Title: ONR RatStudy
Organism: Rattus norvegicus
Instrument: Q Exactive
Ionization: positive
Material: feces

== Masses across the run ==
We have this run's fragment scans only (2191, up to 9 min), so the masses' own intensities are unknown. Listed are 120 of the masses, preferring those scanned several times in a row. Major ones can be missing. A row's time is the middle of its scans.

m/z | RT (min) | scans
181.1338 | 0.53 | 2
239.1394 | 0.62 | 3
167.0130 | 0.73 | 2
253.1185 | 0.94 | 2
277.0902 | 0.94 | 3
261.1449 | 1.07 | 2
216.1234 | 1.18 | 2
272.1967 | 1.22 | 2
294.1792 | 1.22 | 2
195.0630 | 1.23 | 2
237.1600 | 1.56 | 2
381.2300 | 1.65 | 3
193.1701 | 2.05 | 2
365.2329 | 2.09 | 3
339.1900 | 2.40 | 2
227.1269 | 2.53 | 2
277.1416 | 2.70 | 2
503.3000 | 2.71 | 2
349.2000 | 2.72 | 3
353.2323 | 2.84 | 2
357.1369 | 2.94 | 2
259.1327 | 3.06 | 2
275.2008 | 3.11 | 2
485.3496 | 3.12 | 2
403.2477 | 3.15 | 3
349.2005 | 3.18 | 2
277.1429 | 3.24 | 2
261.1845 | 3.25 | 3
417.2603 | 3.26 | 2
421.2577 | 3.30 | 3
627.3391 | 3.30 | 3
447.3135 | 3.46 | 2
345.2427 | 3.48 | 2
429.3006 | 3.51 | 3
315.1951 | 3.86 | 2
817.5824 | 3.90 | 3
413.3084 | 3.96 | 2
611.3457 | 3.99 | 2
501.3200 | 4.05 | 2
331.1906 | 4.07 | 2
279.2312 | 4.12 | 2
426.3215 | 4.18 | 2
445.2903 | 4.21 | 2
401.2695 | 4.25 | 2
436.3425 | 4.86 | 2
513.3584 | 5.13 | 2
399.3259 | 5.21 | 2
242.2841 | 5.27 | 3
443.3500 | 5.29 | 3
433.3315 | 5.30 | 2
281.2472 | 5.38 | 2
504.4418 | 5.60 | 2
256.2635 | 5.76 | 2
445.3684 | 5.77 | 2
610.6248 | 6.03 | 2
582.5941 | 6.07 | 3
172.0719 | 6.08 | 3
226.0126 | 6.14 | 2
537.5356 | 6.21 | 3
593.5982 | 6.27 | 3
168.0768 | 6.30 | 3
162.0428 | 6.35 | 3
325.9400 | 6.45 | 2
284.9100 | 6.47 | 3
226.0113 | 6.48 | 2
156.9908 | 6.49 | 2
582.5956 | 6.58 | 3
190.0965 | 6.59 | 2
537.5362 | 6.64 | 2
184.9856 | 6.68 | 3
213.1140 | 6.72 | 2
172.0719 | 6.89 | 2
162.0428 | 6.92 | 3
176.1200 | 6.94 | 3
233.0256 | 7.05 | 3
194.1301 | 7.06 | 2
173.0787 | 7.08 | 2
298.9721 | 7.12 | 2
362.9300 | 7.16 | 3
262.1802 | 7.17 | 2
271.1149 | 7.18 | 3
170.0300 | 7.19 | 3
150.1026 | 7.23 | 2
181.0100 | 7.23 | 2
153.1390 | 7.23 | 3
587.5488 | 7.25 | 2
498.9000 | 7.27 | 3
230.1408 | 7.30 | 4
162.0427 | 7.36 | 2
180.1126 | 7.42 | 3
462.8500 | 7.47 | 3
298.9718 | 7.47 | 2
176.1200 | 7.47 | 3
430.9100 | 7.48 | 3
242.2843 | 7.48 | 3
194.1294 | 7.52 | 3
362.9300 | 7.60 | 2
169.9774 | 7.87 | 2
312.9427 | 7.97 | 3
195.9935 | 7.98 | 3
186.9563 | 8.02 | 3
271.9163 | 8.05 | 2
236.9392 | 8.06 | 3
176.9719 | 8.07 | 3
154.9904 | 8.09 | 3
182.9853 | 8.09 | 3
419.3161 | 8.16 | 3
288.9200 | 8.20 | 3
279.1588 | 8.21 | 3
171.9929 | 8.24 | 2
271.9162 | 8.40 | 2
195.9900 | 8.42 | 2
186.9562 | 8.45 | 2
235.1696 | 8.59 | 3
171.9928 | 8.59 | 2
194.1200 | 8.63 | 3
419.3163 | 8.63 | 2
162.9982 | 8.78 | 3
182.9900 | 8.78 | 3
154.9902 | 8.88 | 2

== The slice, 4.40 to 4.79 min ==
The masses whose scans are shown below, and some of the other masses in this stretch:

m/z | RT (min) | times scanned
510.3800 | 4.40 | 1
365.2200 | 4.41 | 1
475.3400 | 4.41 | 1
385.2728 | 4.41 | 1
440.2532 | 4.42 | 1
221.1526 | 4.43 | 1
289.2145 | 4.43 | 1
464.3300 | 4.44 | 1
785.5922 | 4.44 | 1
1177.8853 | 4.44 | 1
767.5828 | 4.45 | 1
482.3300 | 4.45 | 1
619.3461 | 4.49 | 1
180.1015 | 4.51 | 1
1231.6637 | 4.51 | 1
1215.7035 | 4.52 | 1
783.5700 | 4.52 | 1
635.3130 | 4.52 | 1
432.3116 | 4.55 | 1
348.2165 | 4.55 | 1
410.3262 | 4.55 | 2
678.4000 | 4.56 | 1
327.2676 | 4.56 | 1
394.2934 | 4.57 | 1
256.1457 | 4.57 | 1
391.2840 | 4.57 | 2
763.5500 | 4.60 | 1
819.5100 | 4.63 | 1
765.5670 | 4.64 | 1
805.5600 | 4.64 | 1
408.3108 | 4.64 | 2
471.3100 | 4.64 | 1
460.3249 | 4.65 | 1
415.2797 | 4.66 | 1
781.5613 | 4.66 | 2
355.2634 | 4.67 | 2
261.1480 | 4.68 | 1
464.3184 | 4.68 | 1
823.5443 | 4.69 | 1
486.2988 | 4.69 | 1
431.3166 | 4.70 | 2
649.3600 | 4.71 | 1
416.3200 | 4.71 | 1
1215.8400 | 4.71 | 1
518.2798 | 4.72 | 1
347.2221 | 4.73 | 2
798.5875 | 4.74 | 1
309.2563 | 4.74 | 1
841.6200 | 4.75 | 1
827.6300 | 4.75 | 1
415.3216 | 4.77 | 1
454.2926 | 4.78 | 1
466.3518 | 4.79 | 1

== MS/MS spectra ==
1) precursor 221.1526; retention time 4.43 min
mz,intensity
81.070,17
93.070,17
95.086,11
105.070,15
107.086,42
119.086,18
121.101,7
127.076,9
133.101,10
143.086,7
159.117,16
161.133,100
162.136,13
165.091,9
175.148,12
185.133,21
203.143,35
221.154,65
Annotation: Composition C14H21O2+; not identified further.
Fragment ions: 81.070 = C6H9+; 93.070 = C7H9+; 95.086 = C7H11+; 105.070 = C8H9+; 107.086 = C8H11+; 119.086 = C9H11+; 127.076 = C7H11O2+ loss of C7H10; 133.101 = C10H13+ loss of C4H8O2; 143.086 = C11H11+; 159.117 = C12H15+ loss of C2H6O2; 161.133 = C12H17+ loss of C2H4O2; 165.091 = C10H13O2+ loss of C4H8; 175.148 = C13H19+ loss of CH2O2; 185.133 = C14H17+ loss of 2 H2O; 203.143 = C14H19O+ loss of H2O; 221.154 = C14H21O2+ precursor

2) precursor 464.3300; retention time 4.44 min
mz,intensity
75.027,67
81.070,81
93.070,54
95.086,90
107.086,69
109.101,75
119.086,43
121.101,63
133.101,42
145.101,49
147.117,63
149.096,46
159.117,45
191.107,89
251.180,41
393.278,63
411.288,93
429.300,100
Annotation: Small ions: 159.117 C12H15+, 147.117 C11H15+, 145.101 C11H13+, 133.101 C10H13+, 119.086 C9H11+, 109.101 C8H13+, 107.086 C8H11+, 95.086 C7H11+, 93.070 C7H9+, 81.070 C6H9+.

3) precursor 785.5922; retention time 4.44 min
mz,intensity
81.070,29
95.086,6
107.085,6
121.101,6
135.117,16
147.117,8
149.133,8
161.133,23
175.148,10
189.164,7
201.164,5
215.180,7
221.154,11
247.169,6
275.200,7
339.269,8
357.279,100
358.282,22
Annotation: Composition C48H81O8+; not identified further.
Fragment ions: 81.070 = C6H9+; 95.086 = C7H11+; 107.085 = C8H11+; 135.117 = C10H15+; 147.117 = C11H15+; 149.133 = C11H17+; 161.133 = C12H17+; 175.148 = C13H19+; 189.164 = C14H21+; 201.164 = C15H21+; 215.180 = C16H23+; 221.154 = C14H21O2+; 247.169 = C16H23O2+; 275.200 = C18H27O2+; 339.269 = C24H35O+; 357.279 = C24H37O2+

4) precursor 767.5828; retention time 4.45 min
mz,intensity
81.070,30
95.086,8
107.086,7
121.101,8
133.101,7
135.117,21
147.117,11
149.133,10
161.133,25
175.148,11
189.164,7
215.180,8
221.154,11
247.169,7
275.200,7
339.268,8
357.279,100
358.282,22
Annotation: Tentatively CC(CCC(=O)OC1CCC2(C)C(CCC3C2CC(O)C2(C)C(C(C)CCC(=O)O)CCC32)C1)C1CCC2C3CCC4CC(O)CCC4(C)C3CC(O)C12C or a related isomer (C48H78O7, [M+H]+).
Fragment ions: 81.070 = C6H9+; 95.086 = C7H11+; 107.086 = C8H11+; 133.101 = C10H13+; 135.117 = C10H15+; 147.117 = C11H15+; 149.133 = C11H17+; 161.133 = C12H17+; 175.148 = C13H19+; 189.164 = C14H21+; 215.180 = C16H23+; 221.154 = C14H21O2+; 247.169 = C16H23O2+; 275.200 = C18H27O2+; 339.268 = C24H35O+; 357.279 = C24H37O2+

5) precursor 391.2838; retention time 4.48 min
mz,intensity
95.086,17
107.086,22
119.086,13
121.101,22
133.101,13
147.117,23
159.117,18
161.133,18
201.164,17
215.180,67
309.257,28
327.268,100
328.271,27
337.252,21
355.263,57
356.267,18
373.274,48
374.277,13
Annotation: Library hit: 12-Ketolithocholic acid; C24H38O4; [M+H]+; CC(CCC(=O)O)C1CCC2C3CCC4CC(O)CCC4(C)C3CC(=O)C12C.
Fragment ions: 95.086 = C7H11+; 107.086 = C8H11+; 119.086 = C9H11+; 133.101 = C10H13+; 147.117 = C11H15+; 159.117 = C12H15+; 161.133 = C12H17+; 201.164 = C15H21+; 215.180 = C16H23+; 309.257 = C23H33+; 327.268 = C23H35O+ loss of CH2O2 + H2O; 337.252 = C24H33O+ loss of 3 H2O; 355.263 = C24H35O2+ loss of 2 H2O; 373.274 = C24H37O3+ loss of H2O

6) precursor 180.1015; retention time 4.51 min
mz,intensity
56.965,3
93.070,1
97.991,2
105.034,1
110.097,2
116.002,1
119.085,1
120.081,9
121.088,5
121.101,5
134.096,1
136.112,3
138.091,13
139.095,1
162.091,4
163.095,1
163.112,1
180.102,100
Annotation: Composition C10H14NO2+; not identified further.
Fragment ions: 93.070 = C7H9+ loss of C3H5NO2; 105.034 = C7H5O+ loss of C3H9NO; 110.097 = C7H12N+ loss of C3H2O2; 119.085 = C9H11+ loss of CH3NO2; 120.081 = C8H10N+ loss of C2H4O2; 134.096 = C9H12N+ loss of CH2O2; 136.112 = C9H14N+ loss of CO2; 138.091 = C8H12NO+ loss of C2H2O; 162.091 = C10H12NO+ loss of H2O; 180.102 = C10H14NO2+ precursor

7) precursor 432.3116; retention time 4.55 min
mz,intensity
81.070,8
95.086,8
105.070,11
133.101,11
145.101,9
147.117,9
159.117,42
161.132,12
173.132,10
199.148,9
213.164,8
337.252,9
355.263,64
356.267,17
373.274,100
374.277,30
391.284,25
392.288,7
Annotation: Best ion formula, uncertain: C26H42NO4+. This ion alone may not settle the call.
Fragment ions: 81.070 = C6H9+; 95.086 = C7H11+; 105.070 = C8H9+; 133.101 = C10H13+; 145.101 = C11H13+; 147.117 = C11H15+; 159.117 = C12H15+; 161.132 = C12H17+; 173.132 = C13H17+; 199.148 = C15H19+; 213.164 = C16H21+; 337.252 = C24H33O+; 355.263 = C24H35O2+ loss of C2H7NO2; 373.274 = C24H37O3+ loss of C2H5NO; 391.284 = C24H39O4+ loss of C2H3N

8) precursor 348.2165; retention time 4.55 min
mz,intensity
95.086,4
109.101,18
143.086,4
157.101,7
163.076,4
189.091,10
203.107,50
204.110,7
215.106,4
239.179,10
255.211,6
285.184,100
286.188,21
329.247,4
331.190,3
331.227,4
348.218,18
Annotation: C20H30NO4+; most likely C20H26O4 as [M+NH4]+. No structure assigned.
Ranked candidates for C20H26O4 [M+NH4]+: 0.36 CC(C(=O)O)c1ccc2c(c1)CCC1C(C)(C(=O)O)CCCC21C; 0.64 other
Fragment ions: 95.086 = C7H11+; 109.101 = C8H13+; 157.101 = C12H13+; 189.091 = C12H13O2+; 203.107 = C13H15O2+; 215.106 = C14H15O2+; 239.179 = C18H23+; 255.211 = C19H27+ loss of CH3NO4; 285.184 = C19H25O2+ loss of CH5NO2; 348.218 = C20H30NO4+ precursor

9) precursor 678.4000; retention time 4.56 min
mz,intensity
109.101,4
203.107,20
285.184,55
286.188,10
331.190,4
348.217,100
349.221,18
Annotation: Elutes with scan 8, and together they fit one molecule, C20H26O4, as [M+NH4]+ there and [2M+NH4]+ here. So this ion is probably C40H56NO8+.
Fragment ions: 109.101 = C8H13+; 203.107 = C13H15O2+; 285.184 = C19H25O2+; 331.190 = C20H27O4+; 348.217 = C20H30NO4+

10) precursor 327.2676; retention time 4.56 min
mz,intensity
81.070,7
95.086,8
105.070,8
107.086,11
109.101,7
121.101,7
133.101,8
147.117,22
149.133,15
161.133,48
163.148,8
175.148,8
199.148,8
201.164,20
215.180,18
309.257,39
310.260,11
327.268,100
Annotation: Composition C23H35O+; not identified further. Class: Steroids and steroid derivatives.
Fragment ions: 81.070 = C6H9+; 95.086 = C7H11+; 105.070 = C8H9+; 107.086 = C8H11+; 109.101 = C8H13+; 133.101 = C10H13+; 147.117 = C11H15+; 149.133 = C11H17+; 161.133 = C12H17+; 163.148 = C12H19+; 175.148 = C13H19+; 199.148 = C15H19+; 201.164 = C15H21+; 215.180 = C16H23+; 309.257 = C23H33+ loss of H2O; 327.268 = C23H35O+ precursor

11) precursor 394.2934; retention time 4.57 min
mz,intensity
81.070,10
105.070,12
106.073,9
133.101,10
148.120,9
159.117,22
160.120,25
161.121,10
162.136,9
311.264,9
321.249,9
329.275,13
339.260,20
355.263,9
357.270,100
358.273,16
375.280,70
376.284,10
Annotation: Small ions: 159.117 C12H15+, 133.101 C10H13+, 105.070 C8H9+, 81.070 C6H9+.

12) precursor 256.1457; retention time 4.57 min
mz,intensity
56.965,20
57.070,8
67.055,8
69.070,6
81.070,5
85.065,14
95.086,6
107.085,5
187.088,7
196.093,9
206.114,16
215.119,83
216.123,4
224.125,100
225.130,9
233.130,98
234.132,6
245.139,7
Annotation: Small ions: 107.085 C8H11+, 95.086 C7H11+, 81.070 C6H9+, 69.070 C5H9+, 67.055 C5H7+, 57.070 C4H9+.

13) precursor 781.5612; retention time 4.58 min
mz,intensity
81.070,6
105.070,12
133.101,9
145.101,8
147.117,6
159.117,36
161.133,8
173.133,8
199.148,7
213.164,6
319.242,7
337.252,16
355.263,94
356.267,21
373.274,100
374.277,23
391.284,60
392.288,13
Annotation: Composition C48H77O8+; not identified further.
Fragment ions: 81.070 = C6H9+; 105.070 = C8H9+; 133.101 = C10H13+; 145.101 = C11H13+; 147.117 = C11H15+; 159.117 = C12H15+; 161.133 = C12H17+; 173.133 = C13H17+; 199.148 = C15H19+; 213.164 = C16H21+; 319.242 = C24H31+; 337.252 = C24H33O+; 355.263 = C24H35O2+; 373.274 = C24H37O3+; 391.284 = C24H39O4+

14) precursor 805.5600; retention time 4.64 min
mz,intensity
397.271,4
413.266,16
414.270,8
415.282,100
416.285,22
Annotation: Best ion formula, uncertain: C48H78NaO8+.
Ranked candidates for C48H78O8 [M+Na]+: 0.13 CC(CCC(=O)OC1CCC2(C)C(C1)CC(O)C1C2CC(O)C2(C)C(C(C)CCC(=O)O)CCC12)C1CCC2C3CCC4CC(O)CCC4(C)C3CC(O)C12C; 0.11 CC(CCC(=O)OC1CCC2(C)C(C1)CC(O)C1C2CC(O)C2(C)C(C(C)CCC(=O)O)CCC12)C1CCC2C3C(O)CC4CC(O)CCC4(C)C3CCC12C; 0.76 other

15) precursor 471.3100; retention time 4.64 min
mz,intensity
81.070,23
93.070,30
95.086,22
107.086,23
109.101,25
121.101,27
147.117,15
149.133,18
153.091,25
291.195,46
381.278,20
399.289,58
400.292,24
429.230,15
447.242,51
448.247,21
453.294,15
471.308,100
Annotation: Composition C29H43O5+; not identified further. A better scan would help confirm this.
Fragment ions: 81.070 = C6H9+; 93.070 = C7H9+; 95.086 = C7H11+; 107.086 = C8H11+; 109.101 = C8H13+; 147.117 = C11H15+; 149.133 = C11H17+; 153.091 = C9H13O2+; 291.195 = C18H27O3+; 381.278 = C26H37O2+ loss of C3H6O3; 399.289 = C26H39O3+ loss of C3H4O2; 471.308 = C29H43O5+ precursor

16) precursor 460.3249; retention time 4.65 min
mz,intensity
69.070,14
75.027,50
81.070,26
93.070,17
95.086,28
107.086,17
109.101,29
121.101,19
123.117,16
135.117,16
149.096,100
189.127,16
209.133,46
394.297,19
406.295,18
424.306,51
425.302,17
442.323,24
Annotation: Mass differences fit 2 H2O to 424.306, 3 H2O to 406.295. Small ions: 135.117 C10H15+, 123.117 C9H15+, 109.101 C8H13+, 107.086 C8H11+, 95.086 C7H11+, 93.070 C7H9+, 81.070 C6H9+, 69.070 C5H9+.

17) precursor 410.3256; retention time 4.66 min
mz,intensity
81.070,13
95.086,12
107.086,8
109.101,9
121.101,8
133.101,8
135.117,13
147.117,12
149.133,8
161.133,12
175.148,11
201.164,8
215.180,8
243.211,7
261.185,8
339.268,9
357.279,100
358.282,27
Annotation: [M+NH4]+ of C24H40O4; probably Deoxycholic acid, CC(CCC(=O)O)C1CCC2C3CCC4CC(O)CCC4(C)C3CC(O)C12C or a near isomer.
Ranked candidates for C24H40O4 [M+NH4]+: 0.41 Deoxycholic acid, CC(CCC(=O)O)C1CCC2C3CCC4CC(O)CCC4(C)C3CC(O)C12C; 0.08 Hyodeoxycholic acid, CC(CCC(=O)O)C1CCC2C3CC(O)C4CC(O)CCC4(C)C3CCC12C; 0.08 ChenoDeoxyCholic acid, CC(CCC(=O)O)C1CCC2C3C(O)CC4CC(O)CCC4(C)C3CCC12C; 0.04 CC(CCC(=O)O)C1CCC2C3CCC4CC(O)CCC4(C)C3C(O)CC12C; 0.04 11beta,12beta-Dihydroxy-5beta-cholan-24-oic Acid, CC(CCC(=O)O)C1CCC2C3CCC4CCCCC4(C)C3C(O)C(O)C12C; 0.35 other
Fragment ions: 81.070 = C6H9+; 95.086 = C7H11+; 107.086 = C8H11+; 109.101 = C8H13+; 133.101 = C10H13+; 135.117 = C10H15+; 147.117 = C11H15+; 149.133 = C11H17+; 161.133 = C12H17+; 175.148 = C13H19+; 201.164 = C15H21+; 215.180 = C16H23+; 339.268 = C24H35O+; 357.279 = C24H37O2+ loss of 2 H2O + NH3

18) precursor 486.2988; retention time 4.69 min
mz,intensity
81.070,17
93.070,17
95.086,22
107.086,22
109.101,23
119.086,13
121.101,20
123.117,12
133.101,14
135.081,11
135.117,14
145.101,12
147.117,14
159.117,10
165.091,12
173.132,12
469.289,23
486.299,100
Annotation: Small ions: 173.132 C13H17+, 159.117 C12H15+, 147.117 C11H15+, 145.101 C11H13+, 135.117 C10H15+, 135.081 C9H11O+, 133.101 C10H13+, 123.117 C9H15+, 119.086 C9H11+, 109.101 C8H13+, 107.086 C8H11+, 95.086 C7H11+, 93.070 C7H9+, 81.070 C6H9+.

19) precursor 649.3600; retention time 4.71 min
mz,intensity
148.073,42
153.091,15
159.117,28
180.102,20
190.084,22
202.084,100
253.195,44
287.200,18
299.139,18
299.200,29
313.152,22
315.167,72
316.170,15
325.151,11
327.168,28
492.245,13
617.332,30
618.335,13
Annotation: Best ion formula, uncertain: C34H50N4NaO7+.
Fragment ions: 148.073 = C7H11NNaO+; 153.091 = C9H13O2+; 159.117 = C12H15+; 180.102 = C10H14NO2+; 190.084 = C9H13NNaO2+; 202.084 = C10H13NNaO2+; 253.195 = C19H25+; 492.245 = C26H35N3NaO5+; 617.332 = C33H46N4NaO6+ loss of CH4O

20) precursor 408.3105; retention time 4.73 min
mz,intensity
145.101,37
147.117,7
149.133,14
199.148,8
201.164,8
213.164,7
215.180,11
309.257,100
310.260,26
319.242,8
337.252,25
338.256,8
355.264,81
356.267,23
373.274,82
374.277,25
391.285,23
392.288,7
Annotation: C24H38O4, [M+NH4]+: 12-Ketolithocholic acid or an isomer (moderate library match). CC(CCC(=O)O)C1CCC2C3CCC4CC(O)CCC4(C)C3CC(=O)C12C.
Fragment ions: 145.101 = C11H13+; 147.117 = C11H15+; 149.133 = C11H17+; 199.148 = C15H19+; 201.164 = C15H21+; 213.164 = C16H21+; 215.180 = C16H23+; 309.257 = C23H33+; 337.252 = C24H33O+; 355.264 = C24H35O2+ loss of 2 H2O + NH3; 373.274 = C24H37O3+ loss of H2O + NH3; 391.285 = C24H39O4+ loss of NH3

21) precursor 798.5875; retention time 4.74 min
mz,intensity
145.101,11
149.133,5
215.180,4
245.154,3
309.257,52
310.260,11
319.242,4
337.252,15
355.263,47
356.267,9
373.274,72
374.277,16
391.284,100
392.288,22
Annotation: [2M+NH4]+ of C24H38O4; probably 12-Ketolithocholic acid, CC(CCC(=O)O)C1CCC2C3CCC4CC(O)CCC4(C)C3CC(=O)C12C or a near isomer. This ion alone may not settle the call.
Fragment ions: 145.101 = C11H13+; 149.133 = C11H17+; 215.180 = C16H23+; 309.257 = C23H33+; 337.252 = C24H33O+; 355.263 = C24H35O2+; 373.274 = C24H37O3+; 391.284 = C24H39O4+

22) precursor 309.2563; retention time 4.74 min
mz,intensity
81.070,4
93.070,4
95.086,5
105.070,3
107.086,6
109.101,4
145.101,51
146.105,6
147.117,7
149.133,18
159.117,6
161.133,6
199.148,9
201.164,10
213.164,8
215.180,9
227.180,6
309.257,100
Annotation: Composition C23H33+; not identified further. May be an in-source fragment.
Fragment ions: 81.070 = C6H9+; 93.070 = C7H9+; 95.086 = C7H11+; 105.070 = C8H9+; 107.086 = C8H11+; 109.101 = C8H13+; 145.101 = C11H13+; 147.117 = C11H15+; 149.133 = C11H17+; 159.117 = C12H15+; 161.133 = C12H17+; 199.148 = C15H19+; 201.164 = C15H21+; 213.164 = C16H21+ loss of C7H12; 215.180 = C16H23+ loss of C7H10; 227.180 = C17H23+ loss of C6H10; 309.257 = C23H33+ precursor

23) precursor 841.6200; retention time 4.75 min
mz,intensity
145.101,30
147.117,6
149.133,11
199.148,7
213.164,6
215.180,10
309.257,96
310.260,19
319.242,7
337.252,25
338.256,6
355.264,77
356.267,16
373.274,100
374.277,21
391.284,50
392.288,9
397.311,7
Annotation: Small ions: 149.133 C11H17+, 147.117 C11H15+, 145.101 C11H13+.

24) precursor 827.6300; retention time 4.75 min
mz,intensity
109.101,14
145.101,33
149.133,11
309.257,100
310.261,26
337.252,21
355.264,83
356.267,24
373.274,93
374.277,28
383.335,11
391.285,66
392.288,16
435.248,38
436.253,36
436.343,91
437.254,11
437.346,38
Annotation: Small ions: 149.133 C11H17+, 145.101 C11H13+, 109.101 C8H13+.

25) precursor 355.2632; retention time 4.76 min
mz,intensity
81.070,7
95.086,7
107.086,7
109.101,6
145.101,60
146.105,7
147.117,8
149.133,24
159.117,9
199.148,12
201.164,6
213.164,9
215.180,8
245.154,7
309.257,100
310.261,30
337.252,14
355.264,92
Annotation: Comes out with scan 21, and the two masses fit one molecule, C24H38O4, as [2M+NH4]+ there and [M+H-2H2O]+ here. That would make the ion C24H35O2+.
Fragment ions: 81.070 = C6H9+; 95.086 = C7H11+; 107.086 = C8H11+; 109.101 = C8H13+; 145.101 = C11H13+; 147.117 = C11H15+; 149.133 = C11H17+; 159.117 = C12H15+; 199.148 = C15H19+; 201.164 = C15H21+; 213.164 = C16H21+; 215.180 = C16H23+; 245.154 = C16H21O2+; 309.257 = C23H33+ loss of CH2O2; 337.252 = C24H33O+ loss of H2O; 355.264 = C24H35O2+ precursor

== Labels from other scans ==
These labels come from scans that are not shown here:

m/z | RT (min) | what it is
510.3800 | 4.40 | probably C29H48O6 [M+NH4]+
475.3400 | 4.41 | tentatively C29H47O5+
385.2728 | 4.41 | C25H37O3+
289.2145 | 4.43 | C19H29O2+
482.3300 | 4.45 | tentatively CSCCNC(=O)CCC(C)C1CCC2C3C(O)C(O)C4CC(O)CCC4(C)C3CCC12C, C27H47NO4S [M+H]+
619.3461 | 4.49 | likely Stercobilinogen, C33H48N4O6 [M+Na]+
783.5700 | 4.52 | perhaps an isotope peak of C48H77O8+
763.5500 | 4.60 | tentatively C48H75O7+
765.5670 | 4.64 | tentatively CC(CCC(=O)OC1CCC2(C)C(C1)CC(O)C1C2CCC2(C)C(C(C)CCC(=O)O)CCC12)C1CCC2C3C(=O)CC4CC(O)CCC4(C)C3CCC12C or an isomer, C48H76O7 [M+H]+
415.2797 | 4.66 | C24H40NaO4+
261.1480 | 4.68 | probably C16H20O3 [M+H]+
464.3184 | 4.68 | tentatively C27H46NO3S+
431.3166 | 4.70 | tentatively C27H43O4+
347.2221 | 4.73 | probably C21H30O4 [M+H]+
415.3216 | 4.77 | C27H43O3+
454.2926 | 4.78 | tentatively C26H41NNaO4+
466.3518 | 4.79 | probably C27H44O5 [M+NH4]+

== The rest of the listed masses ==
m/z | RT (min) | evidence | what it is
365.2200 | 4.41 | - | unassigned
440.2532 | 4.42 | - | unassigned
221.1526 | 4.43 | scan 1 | C14H21O2+
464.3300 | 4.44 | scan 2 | unassigned
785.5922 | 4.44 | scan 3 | C48H81O8+
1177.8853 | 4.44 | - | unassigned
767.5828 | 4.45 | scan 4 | tentatively CC(CCC(=O)OC1CCC2(C)C(CCC3C2CC(O)C2(C)C(C(C)CCC(=O)O)CCC32)C1)C1CCC2C3CCC4CC(O)CCC4(C)C3CC(O)C12C or an isomer, C48H78O7 [M+H]+
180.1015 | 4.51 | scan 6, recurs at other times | C10H14NO2+ (perhaps background, or a peak's tail)
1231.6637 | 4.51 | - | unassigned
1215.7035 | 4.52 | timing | probably [2M+Na]+ of the molecule that gives 619.3461 (likely Stercobilinogen)
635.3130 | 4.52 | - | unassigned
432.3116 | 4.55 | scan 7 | tentatively C26H42NO4+
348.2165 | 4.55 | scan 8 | probably C20H26O4 [M+NH4]+
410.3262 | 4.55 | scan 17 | likely Deoxycholic acid or an isomer, C24H40O4 [M+NH4]+
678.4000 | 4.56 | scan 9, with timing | probably [2M+NH4]+ of the molecule that gives 348.2165 (C20H26O4)
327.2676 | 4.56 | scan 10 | C23H35O+
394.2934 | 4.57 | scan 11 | unassigned
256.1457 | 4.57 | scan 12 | unassigned
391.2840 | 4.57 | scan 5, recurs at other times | putatively 12-Ketolithocholic acid, C24H38O4 [M+H]+ (perhaps background, or a peak's tail)
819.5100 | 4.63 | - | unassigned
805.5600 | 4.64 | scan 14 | tentatively C48H78NaO8+
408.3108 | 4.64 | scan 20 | tentatively 12-Ketolithocholic acid or an isomer, C24H38O4 [M+NH4]+
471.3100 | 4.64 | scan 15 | probably C29H43O5+
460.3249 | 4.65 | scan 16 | unassigned
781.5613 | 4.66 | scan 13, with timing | probably [2M+H]+ of the molecule that gives 798.5875 (likely 12-Ketolithocholic acid or an isomer)
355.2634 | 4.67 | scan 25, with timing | probably [M+H-2H2O]+ of the molecule that gives 798.5875 (likely 12-Ketolithocholic acid or an isomer)
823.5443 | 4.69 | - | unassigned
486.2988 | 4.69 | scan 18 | unassigned
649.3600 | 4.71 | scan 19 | tentatively C34H50N4NaO7+
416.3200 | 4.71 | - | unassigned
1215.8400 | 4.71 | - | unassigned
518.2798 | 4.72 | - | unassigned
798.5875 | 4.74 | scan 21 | likely 12-Ketolithocholic acid or an isomer, C24H38O4 [2M+NH4]+
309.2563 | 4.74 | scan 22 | probably C23H33+
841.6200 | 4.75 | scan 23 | unassigned
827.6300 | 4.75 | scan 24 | unassigned

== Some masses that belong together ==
- At 4.49 min, 2 masses probably come from one molecule, likely Stercobilinogen (C33H48N4O6): 619.3461 [M+Na]+ and 1215.7035 [2M+Na]+.
- At 4.55 min, 2 masses probably come from one molecule, C20H26O4: 348.2165 [M+NH4]+ and 678.4000 [2M+NH4]+.
- At 4.74 min, 3 masses probably come from one molecule, likely 12-Ketolithocholic acid or an isomer (C24H38O4): 798.5875 [2M+NH4]+, 355.2634 [M+H-2H2O]+ and 781.5613 [2M+H]+.